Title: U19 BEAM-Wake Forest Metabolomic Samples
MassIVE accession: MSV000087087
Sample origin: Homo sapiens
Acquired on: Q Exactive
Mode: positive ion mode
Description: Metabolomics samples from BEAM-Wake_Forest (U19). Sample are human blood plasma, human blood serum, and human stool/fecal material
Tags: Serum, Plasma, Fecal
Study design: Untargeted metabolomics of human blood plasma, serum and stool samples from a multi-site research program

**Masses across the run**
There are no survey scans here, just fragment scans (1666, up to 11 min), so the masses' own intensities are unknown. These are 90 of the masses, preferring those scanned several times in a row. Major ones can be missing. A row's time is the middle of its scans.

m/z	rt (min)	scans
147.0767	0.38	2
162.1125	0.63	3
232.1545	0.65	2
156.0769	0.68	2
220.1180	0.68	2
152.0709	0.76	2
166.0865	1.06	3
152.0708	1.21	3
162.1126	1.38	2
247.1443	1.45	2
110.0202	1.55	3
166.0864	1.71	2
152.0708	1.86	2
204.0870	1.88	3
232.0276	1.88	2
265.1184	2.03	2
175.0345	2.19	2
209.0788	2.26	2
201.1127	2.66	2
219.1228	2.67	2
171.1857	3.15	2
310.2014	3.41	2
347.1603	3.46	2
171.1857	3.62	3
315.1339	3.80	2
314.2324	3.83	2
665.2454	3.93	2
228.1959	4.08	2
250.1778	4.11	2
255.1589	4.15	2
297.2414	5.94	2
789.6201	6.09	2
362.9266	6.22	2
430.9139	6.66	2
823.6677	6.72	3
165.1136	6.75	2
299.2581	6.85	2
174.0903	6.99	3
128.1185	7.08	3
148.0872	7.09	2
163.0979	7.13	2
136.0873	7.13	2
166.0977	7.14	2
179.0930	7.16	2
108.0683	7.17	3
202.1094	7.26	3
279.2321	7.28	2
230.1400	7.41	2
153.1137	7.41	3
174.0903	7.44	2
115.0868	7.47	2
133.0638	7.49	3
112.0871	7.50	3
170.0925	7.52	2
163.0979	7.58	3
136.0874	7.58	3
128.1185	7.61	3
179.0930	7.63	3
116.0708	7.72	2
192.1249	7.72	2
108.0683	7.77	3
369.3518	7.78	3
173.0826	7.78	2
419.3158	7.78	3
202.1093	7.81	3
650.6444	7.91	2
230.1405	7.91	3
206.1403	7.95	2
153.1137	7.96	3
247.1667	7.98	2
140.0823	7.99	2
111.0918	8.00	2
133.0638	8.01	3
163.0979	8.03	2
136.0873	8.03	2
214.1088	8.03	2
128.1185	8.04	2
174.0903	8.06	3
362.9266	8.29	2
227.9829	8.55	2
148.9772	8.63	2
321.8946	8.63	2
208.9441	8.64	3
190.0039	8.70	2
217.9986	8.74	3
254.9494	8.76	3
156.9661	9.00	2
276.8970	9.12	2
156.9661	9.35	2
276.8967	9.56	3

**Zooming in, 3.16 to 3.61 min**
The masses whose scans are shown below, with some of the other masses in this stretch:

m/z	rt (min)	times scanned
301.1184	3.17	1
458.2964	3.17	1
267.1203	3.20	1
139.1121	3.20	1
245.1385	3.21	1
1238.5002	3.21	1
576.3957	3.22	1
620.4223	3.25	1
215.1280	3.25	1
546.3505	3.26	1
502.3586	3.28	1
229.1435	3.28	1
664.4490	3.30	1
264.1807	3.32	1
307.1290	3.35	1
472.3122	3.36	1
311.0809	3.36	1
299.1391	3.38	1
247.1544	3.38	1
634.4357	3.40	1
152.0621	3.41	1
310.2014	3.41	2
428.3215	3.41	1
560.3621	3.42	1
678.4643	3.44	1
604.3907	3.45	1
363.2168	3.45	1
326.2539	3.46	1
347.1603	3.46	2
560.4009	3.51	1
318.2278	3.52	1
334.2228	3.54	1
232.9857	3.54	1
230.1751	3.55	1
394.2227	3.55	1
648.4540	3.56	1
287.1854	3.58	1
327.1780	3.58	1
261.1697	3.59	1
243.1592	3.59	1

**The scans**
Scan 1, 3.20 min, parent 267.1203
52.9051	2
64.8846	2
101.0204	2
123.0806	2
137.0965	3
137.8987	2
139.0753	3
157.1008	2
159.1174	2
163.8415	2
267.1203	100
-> Best ion formula, uncertain: C12H20NaO5+. A better scan would help confirm this.

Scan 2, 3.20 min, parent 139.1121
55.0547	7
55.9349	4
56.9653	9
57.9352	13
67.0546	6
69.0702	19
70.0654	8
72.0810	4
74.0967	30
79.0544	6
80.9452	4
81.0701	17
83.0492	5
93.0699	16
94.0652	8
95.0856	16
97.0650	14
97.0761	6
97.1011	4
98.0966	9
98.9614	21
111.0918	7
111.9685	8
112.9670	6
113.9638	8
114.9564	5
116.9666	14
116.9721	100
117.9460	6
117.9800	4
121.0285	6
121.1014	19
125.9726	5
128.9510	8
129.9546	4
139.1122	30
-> Ion formula C9H15O+; adduct and structure open. A better scan would help confirm this.

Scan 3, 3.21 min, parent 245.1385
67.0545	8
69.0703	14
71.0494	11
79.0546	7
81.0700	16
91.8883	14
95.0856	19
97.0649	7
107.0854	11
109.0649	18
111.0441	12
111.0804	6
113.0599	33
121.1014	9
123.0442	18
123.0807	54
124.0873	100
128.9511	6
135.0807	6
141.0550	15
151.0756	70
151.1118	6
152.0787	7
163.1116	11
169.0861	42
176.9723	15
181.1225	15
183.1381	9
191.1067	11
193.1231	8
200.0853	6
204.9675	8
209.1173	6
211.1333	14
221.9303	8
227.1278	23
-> Best ion formula, uncertain: C12H21O5+. Estimated probability 0.86.
Peak assignments: m/z 227.1278 C12H19O4+ (loss of H2O); m/z 209.1173 C12H17O3+ (loss of 2 H2O); m/z 191.1067 C12H15O2+ (loss of 3 H2O); m/z 183.1381 C11H19O2+ (loss of CH2O3); m/z 181.1225 C11H17O2+ (loss of CH2O2 + H2O); m/z 169.0861 C9H13O3+ (loss of C3H8O2); m/z 163.1116 C11H15O+; m/z 151.1118 C10H15O+ (loss of C2H6O4); m/z 151.0756 C9H11O2+; m/z 141.0550 C7H9O3+; m/z 135.0807 C9H11O+; m/z 123.0807 C8H11O+; m/z 123.0442 C7H7O2+; m/z 121.1014 C9H13+; m/z 113.0599 C6H9O2+; m/z 111.0804 C7H11O+; m/z 111.0441 C6H7O2+; m/z 109.0649 C7H9O+; m/z 107.0854 C8H11+; m/z 97.0649 C6H9O+; m/z 95.0856 C7H11+; m/z 81.0700 C6H9+; m/z 79.0546 C6H7+; m/z 71.0494 C4H7O+; m/z 69.0703 C5H9+; m/z 67.0545 C5H7+

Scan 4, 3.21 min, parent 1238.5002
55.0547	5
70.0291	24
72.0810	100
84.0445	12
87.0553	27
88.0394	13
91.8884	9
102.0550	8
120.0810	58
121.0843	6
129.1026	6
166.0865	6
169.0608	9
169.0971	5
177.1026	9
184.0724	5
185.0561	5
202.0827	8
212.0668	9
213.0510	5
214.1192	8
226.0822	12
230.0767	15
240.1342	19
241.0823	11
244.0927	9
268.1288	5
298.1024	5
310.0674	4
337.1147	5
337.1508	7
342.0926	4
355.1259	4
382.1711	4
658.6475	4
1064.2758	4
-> Small ions: 169.0608 C7H9N2O3+, 166.0865 C9H12NO2+, 129.1026 C6H13N2O+, 120.0810 C8H10N+, 102.0550 C4H8NO2+, 88.0394 C3H6NO2+, 87.0553 C3H7N2O+, 84.0445 C4H6NO+, 72.0810 C4H10N+, 70.0291 C3H4NO+, 55.0547 C4H7+. Commonly read as 120.0810 (phenylalanine immonium), though other structures fit.

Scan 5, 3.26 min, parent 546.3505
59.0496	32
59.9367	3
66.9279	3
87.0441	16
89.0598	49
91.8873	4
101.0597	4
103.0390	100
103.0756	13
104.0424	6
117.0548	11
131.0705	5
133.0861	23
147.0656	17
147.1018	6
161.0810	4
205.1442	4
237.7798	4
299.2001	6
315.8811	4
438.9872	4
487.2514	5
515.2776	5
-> Ion C24H52NO12+, likely [M+NH4]+ of C24H48O12; structure open. Estimated probability 0.93.
Candidates for C24H48O12 [M+NH4]+, with the chance of each: CC(C)(C)OC(=O)COCCOCCOCCOCCOCCOCCOCCOCCOCCO (16%); COCCOCCOCCOCCOCCOCCOCCOCCOCCOCC(=O)OC(C)C (in silico) (5%); other (79%)
Peak assignments: m/z 299.2001 C20H27O2+; m/z 205.1442 C10H21O4+; m/z 161.0810 C7H13O4+; m/z 147.1018 C7H15O3+; m/z 147.0656 C6H11O4+; m/z 133.0861 C6H13O3+; m/z 131.0705 C6H11O3+; m/z 117.0548 C5H9O3+; m/z 103.0756 C5H11O2+; m/z 103.0390 C4H7O3+; m/z 101.0597 C5H9O2+; m/z 89.0598 C4H9O2+; m/z 87.0441 C4H7O2+; m/z 59.0496 C3H7O+

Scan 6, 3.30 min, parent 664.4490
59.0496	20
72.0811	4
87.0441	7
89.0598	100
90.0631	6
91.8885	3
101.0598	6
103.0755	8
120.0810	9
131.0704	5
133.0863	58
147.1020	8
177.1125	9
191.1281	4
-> Ion C30H66NO14+, likely [M+NH4]+ of C30H62O14; structure open. Estimated probability 0.96. Class: Organooxygen compounds.
Peak assignments: m/z 191.1281 C9H19O4+; m/z 177.1125 C8H17O4+; m/z 147.1020 C7H15O3+; m/z 133.0863 C6H13O3+; m/z 131.0704 C6H11O3+; m/z 103.0755 C5H11O2+; m/z 101.0598 C5H9O2+; m/z 89.0598 C4H9O2+; m/z 87.0441 C4H7O2+; m/z 59.0496 C3H7O+

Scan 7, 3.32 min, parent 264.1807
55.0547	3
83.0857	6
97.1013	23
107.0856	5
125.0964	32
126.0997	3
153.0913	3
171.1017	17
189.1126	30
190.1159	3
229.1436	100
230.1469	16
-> Tentatively 9-(3-hydroxypropoxy)-9-oxononanoic acid, O=C(O)CCCCCCCC(=O)OCCCO or a related isomer (C12H22O5, [M+NH4]+). Estimated probability 0.52.
Candidates for C12H22O5 [M+NH4]+, with the chance of each: 9-(3-hydroxypropoxy)-9-oxononanoic acid, O=C(O)CCCCCCCC(=O)OCCCO (31%); 9-(2-hydroxypropoxy)-9-oxononanoic acid, CC(O)COC(=O)CCCCCCCC(=O)O (19%); other (50%)
Peak assignments: m/z 229.1436 C12H21O4+ (loss of H2O + NH3); m/z 189.1126 C9H17O4+ (loss of C3H9NO); m/z 171.1017 C9H15O3+; m/z 125.0964 C8H13O+; m/z 107.0856 C8H11+; m/z 97.1013 C7H13+; m/z 83.0857 C6H11+

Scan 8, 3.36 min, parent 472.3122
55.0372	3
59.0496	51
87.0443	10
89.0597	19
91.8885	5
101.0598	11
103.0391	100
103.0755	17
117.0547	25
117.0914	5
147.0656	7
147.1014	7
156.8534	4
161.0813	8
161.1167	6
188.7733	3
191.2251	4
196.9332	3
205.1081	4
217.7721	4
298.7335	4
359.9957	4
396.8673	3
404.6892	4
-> Ion C21H46NO10+, likely [M+NH4]+ of C21H42O10; structure open. Estimated probability 0.97. Class: Carboxylic acids and derivatives.
Candidates, with the chance of each: CCCCOCCOCCOCCOCCOCCOCCOCCOCC(=O)OC as [M+NH4]+ (24%); COCCOCCOCCOCCOCCOCCOCCOCC(=O)OC(C)(C)C as [M+NH4]+ (13%); COCCOCCOCCOCCOCCOCCOCCOCCOCCOCCN as [M+H]+ (6%); other (57%)
Peak assignments: m/z 161.1167 C8H17O3+; m/z 161.0813 C7H13O4+; m/z 147.1014 C7H15O3+; m/z 147.0656 C6H11O4+; m/z 117.0914 C6H13O2+; m/z 117.0547 C5H9O3+; m/z 103.0755 C5H11O2+; m/z 103.0391 C4H7O3+; m/z 101.0598 C5H9O2+; m/z 89.0597 C4H9O2+; m/z 87.0443 C4H7O2+; m/z 59.0496 C3H7O+

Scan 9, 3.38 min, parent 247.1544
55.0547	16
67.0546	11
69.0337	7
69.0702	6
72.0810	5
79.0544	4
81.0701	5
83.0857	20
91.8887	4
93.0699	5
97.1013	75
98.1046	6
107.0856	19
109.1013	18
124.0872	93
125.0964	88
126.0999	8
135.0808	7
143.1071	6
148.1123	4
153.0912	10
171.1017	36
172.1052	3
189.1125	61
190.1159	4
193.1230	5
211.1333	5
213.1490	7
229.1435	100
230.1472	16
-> Elutes with scan 7, and the two masses fit one molecule, C12H22O5, as [M+NH4]+ there and [M+H]+ here. That would make the ion C12H23O5+.
Candidates for C12H22O5 [M+H]+, with the chance of each: 9-(3-hydroxypropoxy)-9-oxononanoic acid, O=C(O)CCCCCCCC(=O)OCCCO (45%); 9-(2-hydroxypropoxy)-9-oxononanoic acid, CC(O)COC(=O)CCCCCCCC(=O)O (7%); 9-(2-methoxyethoxy)-9-oxononanoic acid, COCCOC(=O)CCCCCCCC(=O)O (4%); other (44%)
Peak assignments: m/z 229.1435 C12H21O4+ (loss of H2O); m/z 211.1333 C12H19O3+ (loss of 2 H2O); m/z 193.1230 C12H17O2+ (loss of 3 H2O); m/z 189.1125 C9H17O4+ (loss of C3H6O); m/z 171.1017 C9H15O3+ (loss of C3H8O2); m/z 153.0912 C9H13O2+; m/z 143.1071 C8H15O2+; m/z 135.0808 C9H11O+; m/z 125.0964 C8H13O+; m/z 109.1013 C8H13+; m/z 107.0856 C8H11+; m/z 97.1013 C7H13+; m/z 93.0699 C7H9+; m/z 83.0857 C6H11+; m/z 81.0701 C6H9+; m/z 79.0544 C6H7+; m/z 69.0702 C5H9+; m/z 69.0337 C4H5O+; m/z 67.0546 C5H7+; m/z 55.0547 C4H7+

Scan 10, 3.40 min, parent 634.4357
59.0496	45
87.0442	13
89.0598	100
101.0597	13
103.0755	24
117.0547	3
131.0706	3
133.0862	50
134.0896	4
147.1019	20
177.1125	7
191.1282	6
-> Ion C29H64NO13+, likely [M+NH4]+ of C29H60O13; structure open. Estimated probability 0.94. Class: Organooxygen compounds.
Peak assignments: m/z 191.1282 C9H19O4+; m/z 177.1125 C8H17O4+; m/z 147.1019 C7H15O3+; m/z 133.0862 C6H13O3+; m/z 103.0755 C5H11O2+; m/z 101.0597 C5H9O2+; m/z 89.0598 C4H9O2+; m/z 87.0442 C4H7O2+; m/z 59.0496 C3H7O+

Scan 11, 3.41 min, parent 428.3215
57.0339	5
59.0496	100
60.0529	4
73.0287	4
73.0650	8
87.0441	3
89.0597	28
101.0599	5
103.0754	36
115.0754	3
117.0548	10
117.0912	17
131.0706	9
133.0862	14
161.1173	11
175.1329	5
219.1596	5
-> Ion C20H46NO8+, likely [M+NH4]+ of C20H42O8; structure open. Estimated probability 0.92.
Candidates for C20H42O8 [M+NH4]+, with the chance of each: CC(O)COC(C)COC(C)COC(C)COC(C)COC(C)COCCO (in silico) (13%); CC(CO)OCC(C)OCC(C)OCC(C)OCC(C)OCC(C)OCCO (in silico) (4%); other (83%)
Peak assignments: m/z 219.1596 C11H23O4+; m/z 175.1329 C9H19O3+; m/z 161.1173 C8H17O3+; m/z 133.0862 C6H13O3+; m/z 131.0706 C6H11O3+; m/z 117.0912 C6H13O2+; m/z 117.0548 C5H9O3+; m/z 103.0754 C5H11O2+; m/z 101.0599 C5H9O2+; m/z 89.0597 C4H9O2+; m/z 73.0650 C4H9O+; m/z 59.0496 C3H7O+; m/z 57.0339 C3H5O+

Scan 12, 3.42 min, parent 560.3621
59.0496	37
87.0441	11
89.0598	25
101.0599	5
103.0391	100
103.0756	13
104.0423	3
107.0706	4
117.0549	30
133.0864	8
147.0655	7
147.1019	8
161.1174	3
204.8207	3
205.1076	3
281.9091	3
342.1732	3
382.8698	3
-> Ion C25H54NO12+, likely [M+NH4]+ of C25H50O12; structure open. Estimated probability 0.98. Class: Carboxylic acids and derivatives.
Candidates for C25H50O12 [M+NH4]+, with the chance of each: COCCOCCOCCOCCOCCOCCOCCOCCOCCOCC(=O)OC(C)(C)C (45%); CCCCOCCOCCOCCOCCOCCOCCOCCOCCOCCOCC(=O)OC (6%); other (49%)
Peak assignments: m/z 147.1019 C7H15O3+; m/z 147.0655 C6H11O4+; m/z 133.0864 C6H13O3+; m/z 117.0549 C5H9O3+; m/z 103.0756 C5H11O2+; m/z 103.0391 C4H7O3+; m/z 101.0599 C5H9O2+; m/z 89.0598 C4H9O2+; m/z 87.0441 C4H7O2+; m/z 59.0496 C3H7O+

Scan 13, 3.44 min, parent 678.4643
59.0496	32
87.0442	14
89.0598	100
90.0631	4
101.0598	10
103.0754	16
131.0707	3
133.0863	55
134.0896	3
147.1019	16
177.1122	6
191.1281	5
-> Ion C31H68NO14+, likely [M+NH4]+ of C31H64O14; structure open. Estimated probability 0.95.
Peak assignments: m/z 191.1281 C9H19O4+; m/z 177.1122 C8H17O4+; m/z 147.1019 C7H15O3+; m/z 133.0863 C6H13O3+; m/z 103.0754 C5H11O2+; m/z 101.0598 C5H9O2+; m/z 89.0598 C4H9O2+; m/z 87.0442 C4H7O2+; m/z 59.0496 C3H7O+

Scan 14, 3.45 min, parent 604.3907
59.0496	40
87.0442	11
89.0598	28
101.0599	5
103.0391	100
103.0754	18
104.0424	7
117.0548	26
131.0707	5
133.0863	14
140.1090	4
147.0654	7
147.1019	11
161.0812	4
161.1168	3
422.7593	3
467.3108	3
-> Ion C27H58NO13+, likely [M+NH4]+ of C27H54O13; structure open. Estimated probability 0.92.
Candidates for C27H54O13 [M+NH4]+, with the chance of each: COCCOCCOCCOCCOCCOCCOCCOCCOCCOCCOCC(=O)OC(C)(C)C (10%); other (90%)
Peak assignments: m/z 147.1019 C7H15O3+; m/z 147.0654 C6H11O4+; m/z 133.0863 C6H13O3+; m/z 131.0707 C6H11O3+; m/z 117.0548 C5H9O3+; m/z 103.0754 C5H11O2+; m/z 103.0391 C4H7O3+; m/z 101.0599 C5H9O2+; m/z 89.0598 C4H9O2+; m/z 87.0442 C4H7O2+; m/z 59.0496 C3H7O+

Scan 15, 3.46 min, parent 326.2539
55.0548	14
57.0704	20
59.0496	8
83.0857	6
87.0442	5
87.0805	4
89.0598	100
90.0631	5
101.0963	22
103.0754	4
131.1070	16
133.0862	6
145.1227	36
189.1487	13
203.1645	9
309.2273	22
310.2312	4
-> Ion C15H36NO6+, likely [M+NH4]+ of C15H32O6; structure open. Estimated probability 0.95. Class: Organooxygen compounds.
Candidates for C15H32O6 [M+NH4]+, with the chance of each: CCCCOCCOCCCOCCOCCOCCO (in silico) (12%); other (88%)
Peak assignments: m/z 309.2273 C15H33O6+ (loss of NH3); m/z 145.1227 C8H17O2+; m/z 133.0862 C6H13O3+; m/z 131.1070 C7H15O2+; m/z 101.0963 C6H13O+; m/z 89.0598 C4H9O2+; m/z 87.0805 C5H11O+; m/z 87.0442 C4H7O2+; m/z 83.0857 C6H11+; m/z 59.0496 C3H7O+; m/z 57.0704 C4H9+; m/z 55.0548 C4H7+

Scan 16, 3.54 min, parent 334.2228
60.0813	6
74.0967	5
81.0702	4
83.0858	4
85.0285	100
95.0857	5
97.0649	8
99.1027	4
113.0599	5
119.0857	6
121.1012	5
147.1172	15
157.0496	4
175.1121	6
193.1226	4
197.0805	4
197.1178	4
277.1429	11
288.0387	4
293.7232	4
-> CAR 9:0;O2, C16H31NO6, [M+H]+; acylcarnitine by its class-specific fragments.
Peak assignments: m/z 175.1121 C12H15O+; m/z 147.1172 C11H15+; m/z 121.1012 C9H13+; m/z 119.0857 C9H11+; m/z 113.0599 C6H9O2+; m/z 97.0649 C6H9O+; m/z 95.0857 C7H11+; m/z 85.0285 C4H5O2+; m/z 74.0967 C4H12N+; m/z 60.0813 C3H10N+

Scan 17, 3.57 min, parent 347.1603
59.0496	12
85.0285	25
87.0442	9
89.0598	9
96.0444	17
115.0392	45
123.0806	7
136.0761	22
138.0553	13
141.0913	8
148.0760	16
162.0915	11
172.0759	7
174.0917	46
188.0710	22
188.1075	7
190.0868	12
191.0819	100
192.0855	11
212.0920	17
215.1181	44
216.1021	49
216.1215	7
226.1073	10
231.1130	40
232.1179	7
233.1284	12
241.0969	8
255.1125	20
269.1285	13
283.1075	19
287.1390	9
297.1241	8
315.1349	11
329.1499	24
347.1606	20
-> Best ion formula, uncertain: C18H23N2O5+. Estimated probability 0.75.
Peak assignments: m/z 347.1606 C18H23N2O5+ precursor; m/z 329.1499 C18H21N2O4+ (loss of H2O); m/z 315.1349 C17H19N2O4+ (loss of CH4O); m/z 297.1241 C17H17N2O3+; m/z 287.1390 C16H19N2O3+ (loss of C2H4O2); m/z 283.1075 C16H15N2O3+; m/z 269.1285 C16H17N2O2+ (loss of C2H6O3); m/z 255.1125 C15H15N2O2+ (loss of C3H8O3); m/z 241.0969 C14H13N2O2+; m/z 233.1284 C13H17N2O2+; m/z 231.1130 C13H15N2O2+; m/z 226.1073 C11H16NO4+; m/z 216.1021 C13H14NO2+; m/z 215.1181 C13H15N2O+; m/z 212.0920 C10H14NO4+; m/z 191.0819 C10H11N2O2+; m/z 190.0868 C11H12NO2+; m/z 188.1075 C12H14NO+; m/z 188.0710 C11H10NO2+; m/z 174.0917 C11H12NO+; m/z 172.0759 C11H10NO+; m/z 162.0915 C10H12NO+; m/z 148.0760 C9H10NO+; m/z 141.0913 C8H13O2+; m/z 138.0553 C7H8NO2+; m/z 136.0761 C8H10NO+; m/z 123.0806 C8H11O+; m/z 115.0392 C5H7O3+; m/z 96.0444 C5H6NO+; m/z 87.0442 C4H7O2+; m/z 85.0285 C4H5O2+; m/z 59.0496 C3H7O+

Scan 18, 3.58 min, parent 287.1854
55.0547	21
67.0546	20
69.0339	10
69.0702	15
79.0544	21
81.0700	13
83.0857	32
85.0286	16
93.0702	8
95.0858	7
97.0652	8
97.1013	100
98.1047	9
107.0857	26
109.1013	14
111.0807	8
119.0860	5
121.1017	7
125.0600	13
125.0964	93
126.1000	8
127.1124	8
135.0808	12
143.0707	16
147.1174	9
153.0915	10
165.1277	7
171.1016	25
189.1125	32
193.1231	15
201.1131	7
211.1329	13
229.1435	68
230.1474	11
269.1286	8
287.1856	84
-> Best ion formula, uncertain: C15H27O5+. Estimated probability 0.76.
Peak assignments: m/z 287.1856 C15H27O5+ precursor; m/z 229.1435 C12H21O4+ (loss of C3H6O); m/z 211.1329 C12H19O3+ (loss of C3H8O2); m/z 201.1131 C10H17O4+ (loss of C5H10O); m/z 193.1231 C12H17O2+; m/z 189.1125 C9H17O4+ (loss of C6H10O); m/z 171.1016 C9H15O3+; m/z 165.1277 C11H17O+; m/z 153.0915 C9H13O2+; m/z 147.1174 C11H15+; m/z 143.0707 C7H11O3+; m/z 135.0808 C9H11O+; m/z 127.1124 C8H15O+; m/z 125.0964 C8H13O+; m/z 125.0600 C7H9O2+; m/z 121.1017 C9H13+; m/z 119.0860 C9H11+; m/z 111.0807 C7H11O+; m/z 109.1013 C8H13+; m/z 107.0857 C8H11+; m/z 97.1013 C7H13+; m/z 97.0652 C6H9O+; m/z 95.0858 C7H11+; m/z 93.0702 C7H9+; m/z 85.0286 C4H5O2+; m/z 83.0857 C6H11+; m/z 81.0700 C6H9+; m/z 79.0544 C6H7+; m/z 69.0702 C5H9+; m/z 69.0339 C4H5O+; m/z 67.0546 C5H7+; m/z 55.0547 C4H7+

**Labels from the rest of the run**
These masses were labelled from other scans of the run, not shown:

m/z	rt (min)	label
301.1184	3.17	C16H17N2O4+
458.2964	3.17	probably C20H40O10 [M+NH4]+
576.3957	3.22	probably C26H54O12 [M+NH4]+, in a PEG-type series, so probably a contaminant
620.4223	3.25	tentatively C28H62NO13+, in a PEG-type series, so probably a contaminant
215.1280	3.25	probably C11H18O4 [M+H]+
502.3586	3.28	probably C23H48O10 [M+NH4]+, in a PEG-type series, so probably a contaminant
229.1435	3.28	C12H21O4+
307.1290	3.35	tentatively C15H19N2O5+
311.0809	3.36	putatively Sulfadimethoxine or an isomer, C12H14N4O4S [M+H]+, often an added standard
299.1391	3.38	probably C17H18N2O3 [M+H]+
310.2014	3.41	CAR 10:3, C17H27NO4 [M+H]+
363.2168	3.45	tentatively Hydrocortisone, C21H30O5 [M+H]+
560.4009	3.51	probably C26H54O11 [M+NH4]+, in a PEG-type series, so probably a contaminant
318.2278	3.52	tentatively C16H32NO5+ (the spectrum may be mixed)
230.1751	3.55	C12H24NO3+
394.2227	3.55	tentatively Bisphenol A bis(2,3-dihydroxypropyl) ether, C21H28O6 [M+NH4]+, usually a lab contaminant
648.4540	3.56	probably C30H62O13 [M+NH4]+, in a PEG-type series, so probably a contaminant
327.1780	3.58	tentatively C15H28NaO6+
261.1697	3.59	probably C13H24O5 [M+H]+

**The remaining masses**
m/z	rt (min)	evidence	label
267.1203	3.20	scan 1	tentatively C12H20NaO5+
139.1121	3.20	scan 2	probably C9H15O+
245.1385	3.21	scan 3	tentatively C12H21O5+
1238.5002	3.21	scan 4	unassigned
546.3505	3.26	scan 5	probably C24H48O12 [M+NH4]+
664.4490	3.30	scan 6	probably C30H62O14 [M+NH4]+, in a PEG-type series, so probably a contaminant
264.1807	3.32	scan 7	tentatively 9-(3-hydroxypropoxy)-9-oxononanoic acid or an isomer, C12H22O5 [M+NH4]+, usually a lab contaminant
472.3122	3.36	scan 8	probably C21H42O10 [M+NH4]+
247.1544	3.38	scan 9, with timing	probably [M+H]+ of the molecule that gives 264.1807 (tentatively 9-(3-hydroxypropoxy)-9-oxononanoic acid or an isomer), usually a lab contaminant
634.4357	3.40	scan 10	probably C29H60O13 [M+NH4]+
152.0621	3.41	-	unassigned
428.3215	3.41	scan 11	probably C20H42O8 [M+NH4]+, in a PEG-type series, so probably a contaminant
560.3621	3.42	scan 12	probably C25H50O12 [M+NH4]+
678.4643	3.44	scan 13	probably C31H64O14 [M+NH4]+
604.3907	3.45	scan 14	probably C27H54O13 [M+NH4]+
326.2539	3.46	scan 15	probably C15H32O6 [M+NH4]+, in a PEG-type series, so probably a contaminant
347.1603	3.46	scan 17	tentatively C18H23N2O5+
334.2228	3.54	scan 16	CAR 9:0;O2, C16H31NO6 [M+H]+
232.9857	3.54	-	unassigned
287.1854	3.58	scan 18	tentatively C15H27O5+
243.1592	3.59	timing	probably [M+H-H2O]+ of the molecule that gives 261.1697 (C13H24O5)

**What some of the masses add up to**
- At 3.32 min, 2 masses probably come from one molecule, tentatively 9-(3-hydroxypropoxy)-9-oxononanoic acid or an isomer (C12H22O5), usually a lab contaminant: 264.1807 [M+NH4]+ and 247.1544 [M+H]+.
- At 3.59 min, 2 masses probably come from one molecule, C13H24O5: 261.1697 [M+H]+ and 243.1592 [M+H-H2O]+.